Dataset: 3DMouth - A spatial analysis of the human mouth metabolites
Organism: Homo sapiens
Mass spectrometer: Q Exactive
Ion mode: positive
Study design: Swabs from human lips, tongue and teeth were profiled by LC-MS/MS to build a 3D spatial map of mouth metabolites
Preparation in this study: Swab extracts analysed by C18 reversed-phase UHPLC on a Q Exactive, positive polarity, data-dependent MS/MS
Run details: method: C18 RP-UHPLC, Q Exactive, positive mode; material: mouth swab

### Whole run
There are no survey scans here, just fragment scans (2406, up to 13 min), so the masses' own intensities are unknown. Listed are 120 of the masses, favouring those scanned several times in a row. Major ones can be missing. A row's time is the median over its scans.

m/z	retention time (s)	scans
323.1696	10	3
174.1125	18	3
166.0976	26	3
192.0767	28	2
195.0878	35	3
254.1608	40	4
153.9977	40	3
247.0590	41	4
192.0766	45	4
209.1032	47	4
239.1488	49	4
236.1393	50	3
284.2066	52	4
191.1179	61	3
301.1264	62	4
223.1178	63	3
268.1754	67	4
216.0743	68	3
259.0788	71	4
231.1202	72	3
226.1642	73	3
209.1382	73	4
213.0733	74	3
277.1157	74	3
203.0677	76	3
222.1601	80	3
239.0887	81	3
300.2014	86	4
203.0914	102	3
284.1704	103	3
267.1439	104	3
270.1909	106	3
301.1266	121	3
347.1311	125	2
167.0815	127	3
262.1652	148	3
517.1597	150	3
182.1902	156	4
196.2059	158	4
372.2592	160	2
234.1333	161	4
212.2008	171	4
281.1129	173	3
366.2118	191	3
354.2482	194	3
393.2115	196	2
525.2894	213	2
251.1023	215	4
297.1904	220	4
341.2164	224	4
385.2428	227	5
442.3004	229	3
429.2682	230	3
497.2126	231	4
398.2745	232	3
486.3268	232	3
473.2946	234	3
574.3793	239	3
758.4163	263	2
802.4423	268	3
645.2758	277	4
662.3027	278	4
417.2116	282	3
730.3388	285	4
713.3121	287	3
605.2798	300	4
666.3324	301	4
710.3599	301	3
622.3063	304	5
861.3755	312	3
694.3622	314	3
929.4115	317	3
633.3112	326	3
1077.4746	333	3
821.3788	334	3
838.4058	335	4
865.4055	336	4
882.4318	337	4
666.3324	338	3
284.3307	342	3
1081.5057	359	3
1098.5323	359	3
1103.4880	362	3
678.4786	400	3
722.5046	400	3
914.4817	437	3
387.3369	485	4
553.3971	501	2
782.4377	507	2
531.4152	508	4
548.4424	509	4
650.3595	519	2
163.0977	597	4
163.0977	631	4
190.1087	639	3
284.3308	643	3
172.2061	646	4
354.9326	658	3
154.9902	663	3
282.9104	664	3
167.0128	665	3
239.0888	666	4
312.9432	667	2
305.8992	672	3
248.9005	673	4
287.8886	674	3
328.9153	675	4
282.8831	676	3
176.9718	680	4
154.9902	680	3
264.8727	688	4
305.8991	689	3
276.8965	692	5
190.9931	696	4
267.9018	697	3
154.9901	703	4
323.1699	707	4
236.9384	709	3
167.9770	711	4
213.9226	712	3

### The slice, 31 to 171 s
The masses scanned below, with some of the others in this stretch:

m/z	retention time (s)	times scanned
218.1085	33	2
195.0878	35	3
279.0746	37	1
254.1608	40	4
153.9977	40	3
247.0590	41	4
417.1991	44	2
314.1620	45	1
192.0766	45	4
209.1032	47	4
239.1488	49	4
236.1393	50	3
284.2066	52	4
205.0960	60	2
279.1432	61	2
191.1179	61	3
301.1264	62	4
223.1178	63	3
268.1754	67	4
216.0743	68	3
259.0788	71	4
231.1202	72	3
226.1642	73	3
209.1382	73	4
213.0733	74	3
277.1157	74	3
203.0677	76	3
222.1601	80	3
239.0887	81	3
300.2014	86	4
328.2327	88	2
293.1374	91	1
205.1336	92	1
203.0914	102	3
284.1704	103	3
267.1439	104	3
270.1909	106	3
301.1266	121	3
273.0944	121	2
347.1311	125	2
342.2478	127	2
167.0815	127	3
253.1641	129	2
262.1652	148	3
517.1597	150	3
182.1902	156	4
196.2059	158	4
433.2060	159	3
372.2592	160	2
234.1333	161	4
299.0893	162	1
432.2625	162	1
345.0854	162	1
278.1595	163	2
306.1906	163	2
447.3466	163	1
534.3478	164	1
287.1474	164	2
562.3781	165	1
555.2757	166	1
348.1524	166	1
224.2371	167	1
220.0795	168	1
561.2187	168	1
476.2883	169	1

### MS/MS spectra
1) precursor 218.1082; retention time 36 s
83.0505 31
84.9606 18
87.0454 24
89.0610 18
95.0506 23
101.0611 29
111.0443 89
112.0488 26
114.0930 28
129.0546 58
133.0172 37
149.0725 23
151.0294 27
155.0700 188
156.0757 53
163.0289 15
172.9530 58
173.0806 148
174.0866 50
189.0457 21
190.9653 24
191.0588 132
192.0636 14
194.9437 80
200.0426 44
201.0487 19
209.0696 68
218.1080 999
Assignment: By mass alone: 95.0506 C6H7O+, 83.0505 C5H7O+.

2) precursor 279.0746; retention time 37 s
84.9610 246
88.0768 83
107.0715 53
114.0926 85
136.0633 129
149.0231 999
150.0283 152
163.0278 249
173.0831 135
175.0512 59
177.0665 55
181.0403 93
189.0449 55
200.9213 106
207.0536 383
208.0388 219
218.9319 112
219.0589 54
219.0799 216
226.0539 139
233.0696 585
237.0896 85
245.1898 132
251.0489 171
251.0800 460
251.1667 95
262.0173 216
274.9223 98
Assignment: Precursor loses CO to 251.0800, CH2O2 to 233.0696. By mass alone: 114.0926 C6H12NO+, 88.0768 C4H10NO+. Tentative formulas, best first: C16H11N2O3+ 0.29.

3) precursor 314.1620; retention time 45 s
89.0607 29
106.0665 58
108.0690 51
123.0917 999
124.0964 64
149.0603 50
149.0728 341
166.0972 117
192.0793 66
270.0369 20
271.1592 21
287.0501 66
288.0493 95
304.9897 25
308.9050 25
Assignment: Ion C16H20N5O2+, likely [M+H]+ of C16H19N5O2; structure open.
Peak formulas, by exact mass:
- m/z 106.0665 C7H8N+
- m/z 123.0917 C7H11N2+
- m/z 149.0603 C9H9O2+
- m/z 166.0972 C8H12N3O+

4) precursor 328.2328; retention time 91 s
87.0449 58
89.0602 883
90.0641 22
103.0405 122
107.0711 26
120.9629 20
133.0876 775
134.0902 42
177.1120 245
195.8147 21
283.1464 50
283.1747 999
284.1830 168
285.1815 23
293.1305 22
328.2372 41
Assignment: Best ion formula, uncertain: C14H34NO7+. Likely class: Organooxygen compounds.
Peak formulas, by exact mass:
- m/z 87.0449 C4H7O2+
- m/z 89.0602 C4H9O2+
- m/z 177.1120 C8H17O4+
- m/z 283.1747 C12H27O7+
- m/z 328.2372 C14H34NO7+ (precursor)

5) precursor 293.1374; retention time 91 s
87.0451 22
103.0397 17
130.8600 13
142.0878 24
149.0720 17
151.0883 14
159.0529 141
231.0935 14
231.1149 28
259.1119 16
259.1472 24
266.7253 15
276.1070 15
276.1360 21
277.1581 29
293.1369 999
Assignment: Ion C15H18N4NaO+, likely [M+Na]+ of C15H18N4O; structure open. This ion alone may not settle the call.
Peak formulas, by exact mass:
- m/z 149.0720 C8H9N2O+
- m/z 159.0529 C7H8N2NaO+
- m/z 276.1360 C15H17N4Na+•
- m/z 293.1369 C15H18N4NaO+ (precursor)

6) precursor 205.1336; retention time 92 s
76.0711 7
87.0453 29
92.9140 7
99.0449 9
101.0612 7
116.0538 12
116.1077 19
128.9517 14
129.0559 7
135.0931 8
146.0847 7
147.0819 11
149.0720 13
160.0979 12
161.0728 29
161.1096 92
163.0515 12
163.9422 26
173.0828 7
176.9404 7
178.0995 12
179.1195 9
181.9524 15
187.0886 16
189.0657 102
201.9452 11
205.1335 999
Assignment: Ion C12H17N2O+, likely [M+H]+ of C12H16N2O; structure open.

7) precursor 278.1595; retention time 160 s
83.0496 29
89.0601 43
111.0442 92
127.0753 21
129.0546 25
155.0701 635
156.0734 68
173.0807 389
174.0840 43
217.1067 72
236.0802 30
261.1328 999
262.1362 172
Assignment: Tentatively 1,4,7,10-tetraoxacyclohexadecane-11,16-dione, O=C1CCCCC(=O)OCCOCCOCCO1 (C12H20O6, [M+NH4]+).
Peak formulas, by exact mass:
- m/z 89.0601 C4H9O2+
- m/z 111.0442 C6H7O2+
- m/z 173.0807 C8H13O4+
- m/z 217.1067 C10H17O5+
- m/z 261.1328 C12H21O6+
Ranked candidates for C12H20O6 [M+NH4]+:
- 1,4,7,10-tetraoxacyclohexadecane-11,16-dione, O=C1CCCCC(=O)OCCOCCOCCO1: 0.61
- none of these: 0.39

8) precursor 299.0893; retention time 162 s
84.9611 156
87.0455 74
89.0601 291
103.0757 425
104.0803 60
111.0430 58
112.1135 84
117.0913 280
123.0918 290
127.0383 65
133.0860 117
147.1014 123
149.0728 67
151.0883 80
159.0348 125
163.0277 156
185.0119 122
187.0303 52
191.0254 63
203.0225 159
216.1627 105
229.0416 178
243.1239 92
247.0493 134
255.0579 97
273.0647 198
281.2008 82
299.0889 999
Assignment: Comes out with scan 7, and together they fit one molecule, C12H20O6, as [M+NH4]+ there and [M+K]+ here. The ion is then C12H20KO6+.

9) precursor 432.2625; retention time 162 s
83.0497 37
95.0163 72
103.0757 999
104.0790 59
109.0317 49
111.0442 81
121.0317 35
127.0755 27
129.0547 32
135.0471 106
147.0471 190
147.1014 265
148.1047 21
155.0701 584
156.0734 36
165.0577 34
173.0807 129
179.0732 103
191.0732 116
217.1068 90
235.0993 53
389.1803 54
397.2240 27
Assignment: No confident match or formula.

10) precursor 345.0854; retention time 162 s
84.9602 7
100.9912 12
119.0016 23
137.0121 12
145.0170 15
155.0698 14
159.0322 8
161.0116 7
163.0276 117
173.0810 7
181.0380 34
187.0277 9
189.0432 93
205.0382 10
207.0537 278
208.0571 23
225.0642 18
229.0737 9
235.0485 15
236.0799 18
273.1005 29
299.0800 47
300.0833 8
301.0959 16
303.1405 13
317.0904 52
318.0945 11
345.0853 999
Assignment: Precursor loses CO to 317.0904, CH2O2 to 299.0800. Tentative formulas, best first: C12H17N4O6S+ 0.16; C14H18ClN2O6+ 0.10.

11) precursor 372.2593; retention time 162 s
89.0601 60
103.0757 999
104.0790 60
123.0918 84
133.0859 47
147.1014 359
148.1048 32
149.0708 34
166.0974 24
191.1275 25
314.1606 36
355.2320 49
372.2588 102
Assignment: Likely COCCOCCOCCOCCOCCOCCOCCOC (C16H34O8, [M+NH4]+). Likely class: Organooxygen compounds.
Peak formulas, by exact mass:
- m/z 89.0601 C4H9O2+ from *COCCOC
- m/z 103.0757 C5H11O2+ from *CCOCCOC
- m/z 147.1014 C7H15O3+ from *CCOCCOCCOC
- m/z 355.2320 C16H35O8+
- m/z 372.2588 C16H38NO8+ (precursor)
Ranked candidates for C16H34O8 [M+NH4]+:
- COCCOCCOCCOCCOCCOCCOCCOC: 0.80
- none of these: 0.20

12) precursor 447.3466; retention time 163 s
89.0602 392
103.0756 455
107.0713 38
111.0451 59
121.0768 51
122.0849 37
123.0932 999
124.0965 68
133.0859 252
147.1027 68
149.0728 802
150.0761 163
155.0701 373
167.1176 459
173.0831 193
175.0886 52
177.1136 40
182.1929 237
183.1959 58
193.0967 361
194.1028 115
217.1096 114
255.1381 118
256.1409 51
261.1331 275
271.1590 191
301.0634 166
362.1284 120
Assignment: By mass alone: 111.0451 C6H7O2+, 89.0602 C4H9O2+.

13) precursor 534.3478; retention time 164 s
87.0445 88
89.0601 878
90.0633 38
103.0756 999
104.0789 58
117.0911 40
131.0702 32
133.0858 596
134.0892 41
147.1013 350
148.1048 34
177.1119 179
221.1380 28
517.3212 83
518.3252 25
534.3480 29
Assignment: Likely COCCOCCOCCOCCOCCOCCOCCOCCOCCOCCOCCO (C23H48O12, [M+NH4]+). Likely class: Organooxygen compounds.
Peak formulas, by exact mass:
- m/z 87.0445 C4H7O2+
- m/z 89.0601 C4H9O2+
- m/z 103.0756 C5H11O2+ from *CCOCCOC
- m/z 117.0911 C6H13O2+
- m/z 147.1013 C7H15O3+ from *CCOCCOCCOC
- m/z 177.1119 C8H17O4+
- m/z 517.3212 C23H49O12+
- m/z 534.3480 C23H52NO12+ (precursor)
Ranked candidates for C23H48O12 [M+NH4]+:
- COCCOCCOCCOCCOCCOCCOCCOCCOCCOCCOCCO: 0.77
- none of these: 0.23

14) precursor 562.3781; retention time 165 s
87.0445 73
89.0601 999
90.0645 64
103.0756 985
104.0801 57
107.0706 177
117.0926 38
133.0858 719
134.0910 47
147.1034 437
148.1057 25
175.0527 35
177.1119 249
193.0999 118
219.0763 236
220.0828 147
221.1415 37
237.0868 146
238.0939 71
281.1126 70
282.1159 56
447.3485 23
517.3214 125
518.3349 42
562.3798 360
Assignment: Best ion formula, uncertain: C25H56NO12+.
Peak formulas, by exact mass:
- m/z 87.0445 C4H7O2+
- m/z 89.0601 C4H9O2+
- m/z 103.0756 C5H11O2+
- m/z 107.0706 C4H11O3+
- m/z 177.1119 C8H17O4+
- m/z 220.0828 C8H14NO6+
- m/z 238.0939 C8H16NO7+
- m/z 517.3214 C23H49O12+
- m/z 562.3798 C25H56NO12+ (precursor)

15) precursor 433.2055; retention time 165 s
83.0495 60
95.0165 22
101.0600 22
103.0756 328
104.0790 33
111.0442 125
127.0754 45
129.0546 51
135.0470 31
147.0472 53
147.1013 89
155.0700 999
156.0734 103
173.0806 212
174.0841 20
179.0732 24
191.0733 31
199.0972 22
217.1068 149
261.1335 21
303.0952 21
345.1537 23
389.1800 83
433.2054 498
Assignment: Ion C20H33O10+, likely [M+H]+ of C20H32O10; structure open.
Peak formulas, by exact mass:
- m/z 83.0495 C5H7O+
- m/z 103.0756 C5H11O2+
- m/z 111.0442 C6H7O2+
- m/z 127.0754 C7H11O2+
- m/z 129.0546 C6H9O3+
- m/z 147.1013 C7H15O3+
- m/z 173.0806 C8H13O4+
- m/z 217.1068 C10H17O5+
- m/z 389.1800 C18H29O9+
- m/z 433.2054 C20H33O10+ (precursor)
Ranked candidates for C20H32O10 [M+H]+:
- 1,4,7,14,17,20-hexaoxacyclohexacosane-8,13,21,26-tetrone, O=C1CCCCC(=O)OCCOCCOC(=O)CCCCC(=O)OCCOCCO1: 0.48
- none of these: 0.52

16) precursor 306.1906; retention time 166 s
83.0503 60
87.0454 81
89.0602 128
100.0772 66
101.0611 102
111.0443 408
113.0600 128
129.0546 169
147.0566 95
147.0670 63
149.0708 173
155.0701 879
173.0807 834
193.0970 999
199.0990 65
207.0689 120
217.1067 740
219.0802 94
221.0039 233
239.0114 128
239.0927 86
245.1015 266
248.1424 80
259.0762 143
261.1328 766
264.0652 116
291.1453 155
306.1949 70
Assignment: Best ion formula, uncertain: C14H28NO6+. This scan alone may not settle the call.
Peak formulas, by exact mass:
- m/z 83.0503 C5H7O+
- m/z 87.0454 C4H7O2+
- m/z 89.0602 C4H9O2+
- m/z 101.0611 C5H9O2+
- m/z 111.0443 C6H7O2+
- m/z 113.0600 C6H9O2+
- m/z 129.0546 C6H9O3+
- m/z 173.0807 C8H13O4+
- m/z 217.1067 C10H17O5+
- m/z 261.1328 C12H21O6+
- m/z 306.1949 C14H28NO6+ (precursor)

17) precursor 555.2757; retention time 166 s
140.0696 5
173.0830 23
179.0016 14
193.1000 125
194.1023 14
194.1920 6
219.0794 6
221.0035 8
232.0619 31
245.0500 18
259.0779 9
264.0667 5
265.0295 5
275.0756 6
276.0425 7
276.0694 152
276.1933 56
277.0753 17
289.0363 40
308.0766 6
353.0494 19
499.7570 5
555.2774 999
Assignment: Appears at about the same time as scan 13, and the two masses fit one molecule, C23H48O12, as [M+NH4]+ there and [M+K]+ here. That would make the ion C23H48KO12+.
Peak formulas, by exact mass:
- m/z 193.1000 C10H18KO+
- m/z 245.0500 C6H13O10+
- m/z 275.0756 C11H15O8+
- m/z 555.2774 C23H48KO12+ (precursor)

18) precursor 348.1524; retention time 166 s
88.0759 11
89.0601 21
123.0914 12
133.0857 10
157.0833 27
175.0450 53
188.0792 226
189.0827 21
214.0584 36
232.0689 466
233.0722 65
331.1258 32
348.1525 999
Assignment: Tentative formulas, best first: C15H23N3NaO5+ 0.12.

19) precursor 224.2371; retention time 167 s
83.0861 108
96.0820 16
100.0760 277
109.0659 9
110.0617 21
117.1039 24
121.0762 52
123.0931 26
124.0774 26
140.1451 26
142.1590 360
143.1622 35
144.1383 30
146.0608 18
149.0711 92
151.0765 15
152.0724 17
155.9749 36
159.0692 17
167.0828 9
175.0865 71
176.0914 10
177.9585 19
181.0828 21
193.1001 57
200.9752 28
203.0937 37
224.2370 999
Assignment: Ion C15H30N+, likely [M+H]+ of C15H29N; structure open.

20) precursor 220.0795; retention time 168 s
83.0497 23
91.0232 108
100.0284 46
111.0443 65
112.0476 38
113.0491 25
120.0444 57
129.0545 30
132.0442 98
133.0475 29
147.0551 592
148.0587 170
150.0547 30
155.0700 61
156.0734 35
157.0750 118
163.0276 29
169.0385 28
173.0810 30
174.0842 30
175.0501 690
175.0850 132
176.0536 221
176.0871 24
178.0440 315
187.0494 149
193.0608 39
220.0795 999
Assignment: Composition C11H11N2O3+; not identified further. What was isolated is the M+1 isotope of that ion.

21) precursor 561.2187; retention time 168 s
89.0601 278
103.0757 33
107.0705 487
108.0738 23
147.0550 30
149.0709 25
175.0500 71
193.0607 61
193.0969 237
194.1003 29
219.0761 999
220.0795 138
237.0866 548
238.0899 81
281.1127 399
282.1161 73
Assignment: By mass alone: 107.0705 C4H11O3+, 89.0601 C4H9O2+.

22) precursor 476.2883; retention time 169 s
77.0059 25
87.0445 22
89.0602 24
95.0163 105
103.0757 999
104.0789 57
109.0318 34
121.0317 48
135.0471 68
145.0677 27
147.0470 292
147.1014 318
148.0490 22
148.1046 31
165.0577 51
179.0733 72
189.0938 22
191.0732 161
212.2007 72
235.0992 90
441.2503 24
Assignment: Best ion formula, uncertain: C20H46NO9S+.
Peak formulas, by exact mass:
- m/z 95.0163 C2H7O2S+
- m/z 103.0757 C5H11O2+
- m/z 121.0317 C4H9O2S+
- m/z 135.0471 C5H11O2S+
- m/z 147.0470 C6H11O2S+
- m/z 147.1014 C7H15O3+
- m/z 165.0577 C6H13O3S+
- m/z 179.0733 C7H15O3S+
- m/z 191.0732 C8H15O3S+
- m/z 212.2007 C13H26NO+
- m/z 235.0992 C10H19O4S+

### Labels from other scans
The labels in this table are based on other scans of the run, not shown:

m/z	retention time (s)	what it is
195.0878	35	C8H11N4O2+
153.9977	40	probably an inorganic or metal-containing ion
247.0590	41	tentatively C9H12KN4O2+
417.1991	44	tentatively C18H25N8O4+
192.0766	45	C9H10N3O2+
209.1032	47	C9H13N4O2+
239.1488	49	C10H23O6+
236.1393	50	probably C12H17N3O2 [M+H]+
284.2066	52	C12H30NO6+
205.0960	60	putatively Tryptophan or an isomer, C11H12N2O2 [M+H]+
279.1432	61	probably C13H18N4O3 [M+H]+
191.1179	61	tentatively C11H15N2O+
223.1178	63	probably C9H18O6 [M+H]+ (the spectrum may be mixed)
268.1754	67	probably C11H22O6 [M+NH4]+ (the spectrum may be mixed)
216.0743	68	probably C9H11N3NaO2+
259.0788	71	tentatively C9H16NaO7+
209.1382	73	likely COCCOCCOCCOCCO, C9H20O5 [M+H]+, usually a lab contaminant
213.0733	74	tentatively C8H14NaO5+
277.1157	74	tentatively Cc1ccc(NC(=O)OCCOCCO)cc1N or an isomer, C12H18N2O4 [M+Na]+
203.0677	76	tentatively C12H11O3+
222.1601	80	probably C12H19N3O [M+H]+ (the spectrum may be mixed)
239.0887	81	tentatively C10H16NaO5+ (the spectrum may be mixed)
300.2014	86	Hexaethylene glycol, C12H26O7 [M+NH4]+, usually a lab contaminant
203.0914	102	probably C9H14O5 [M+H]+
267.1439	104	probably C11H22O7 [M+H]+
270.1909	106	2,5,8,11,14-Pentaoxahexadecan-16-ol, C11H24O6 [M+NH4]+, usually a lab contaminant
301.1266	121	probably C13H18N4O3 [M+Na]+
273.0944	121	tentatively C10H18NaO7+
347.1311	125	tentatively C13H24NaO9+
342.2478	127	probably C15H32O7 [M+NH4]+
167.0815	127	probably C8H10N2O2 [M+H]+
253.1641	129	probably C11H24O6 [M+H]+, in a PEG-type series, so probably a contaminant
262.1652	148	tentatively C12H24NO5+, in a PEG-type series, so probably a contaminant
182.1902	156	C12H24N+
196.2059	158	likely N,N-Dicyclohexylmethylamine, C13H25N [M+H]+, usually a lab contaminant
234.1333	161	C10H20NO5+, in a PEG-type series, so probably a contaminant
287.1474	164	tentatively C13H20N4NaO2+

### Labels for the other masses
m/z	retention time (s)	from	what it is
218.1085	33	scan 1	not assigned
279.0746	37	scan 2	not assigned
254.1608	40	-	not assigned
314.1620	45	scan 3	probably C16H19N5O2 [M+H]+
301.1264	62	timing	probably [M+Na]+ of the molecule that gives 279.1432 (C13H18N4O3)
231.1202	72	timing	probably [M+Na]+ of the molecule that gives 209.1382 (likely COCCOCCOCCOCCO), usually a lab contaminant
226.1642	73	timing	probably [M+NH4]+ of the molecule that gives 209.1382 (likely COCCOCCOCCOCCO), usually a lab contaminant
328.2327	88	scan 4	tentatively C14H34NO7+
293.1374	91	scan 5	probably C15H18N4O [M+Na]+
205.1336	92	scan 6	probably C12H16N2O [M+H]+
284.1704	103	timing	probably [M+NH4]+ of the molecule that gives 267.1439 (C11H22O7)
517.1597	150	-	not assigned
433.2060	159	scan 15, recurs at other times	probably C20H32O10 [M+H]+ (perhaps background, or a peak's tail)
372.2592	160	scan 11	likely COCCOCCOCCOCCOCCOCCOCCOC, C16H34O8 [M+NH4]+, usually a lab contaminant
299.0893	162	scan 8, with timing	probably [M+K]+ of the molecule that gives 278.1595 (tentatively 1,4,7,10-tetraoxacyclohexadecane-11,16-dione), usually a lab contaminant
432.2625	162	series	probably an ethoxylated polymer, one of a series 44.026 Da apart in neutral mass
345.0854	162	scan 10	not assigned
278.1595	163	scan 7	tentatively 1,4,7,10-tetraoxacyclohexadecane-11,16-dione, C12H20O6 [M+NH4]+, usually a lab contaminant
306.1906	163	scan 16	tentatively C14H28NO6+, in a PEG-type series, so probably a contaminant
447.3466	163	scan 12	not assigned
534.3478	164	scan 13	likely COCCOCCOCCOCCOCCOCCOCCOCCOCCOCCOCCO, C23H48O12 [M+NH4]+, usually a lab contaminant
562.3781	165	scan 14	tentatively C25H56NO12+, in a PEG-type series, so probably a contaminant
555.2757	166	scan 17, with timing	probably [M+K]+ of the molecule that gives 534.3478 (likely COCCOCCOCCOCCOCCOCCOCCOCCOCCOCCOCCO), usually a lab contaminant
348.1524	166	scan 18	not assigned
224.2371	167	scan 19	probably C15H29N [M+H]+
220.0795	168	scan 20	perhaps an isotope peak of C11H11N2O3+
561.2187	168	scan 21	not assigned
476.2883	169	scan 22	tentatively C20H46NO9S+, in a PEG-type series, so probably a contaminant

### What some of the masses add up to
- At 61 s, 2 masses probably come from one molecule, C13H18N4O3: 279.1432 [M+H]+ and 301.1264 [M+Na]+.
- At 73 s, 3 masses probably come from one molecule, likely COCCOCCOCCOCCO (C9H20O5), usually a lab contaminant: 209.1382 [M+H]+, 231.1202 [M+Na]+ and 226.1642 [M+NH4]+.
- At 104 s, 2 masses probably come from one molecule, C11H22O7: 267.1439 [M+H]+ and 284.1704 [M+NH4]+.
- At 163 s, 2 masses probably come from one molecule, tentatively 1,4,7,10-tetraoxacyclohexadecane-11,16-dione (C12H20O6), usually a lab contaminant: 278.1595 [M+NH4]+ and 299.0893 [M+K]+.
- At 164 s, 2 masses probably come from one molecule, likely COCCOCCOCCOCCOCCOCCOCCOCCOCCOCCOCCO (C23H48O12), usually a lab contaminant: 534.3478 [M+NH4]+ and 555.2757 [M+K]+.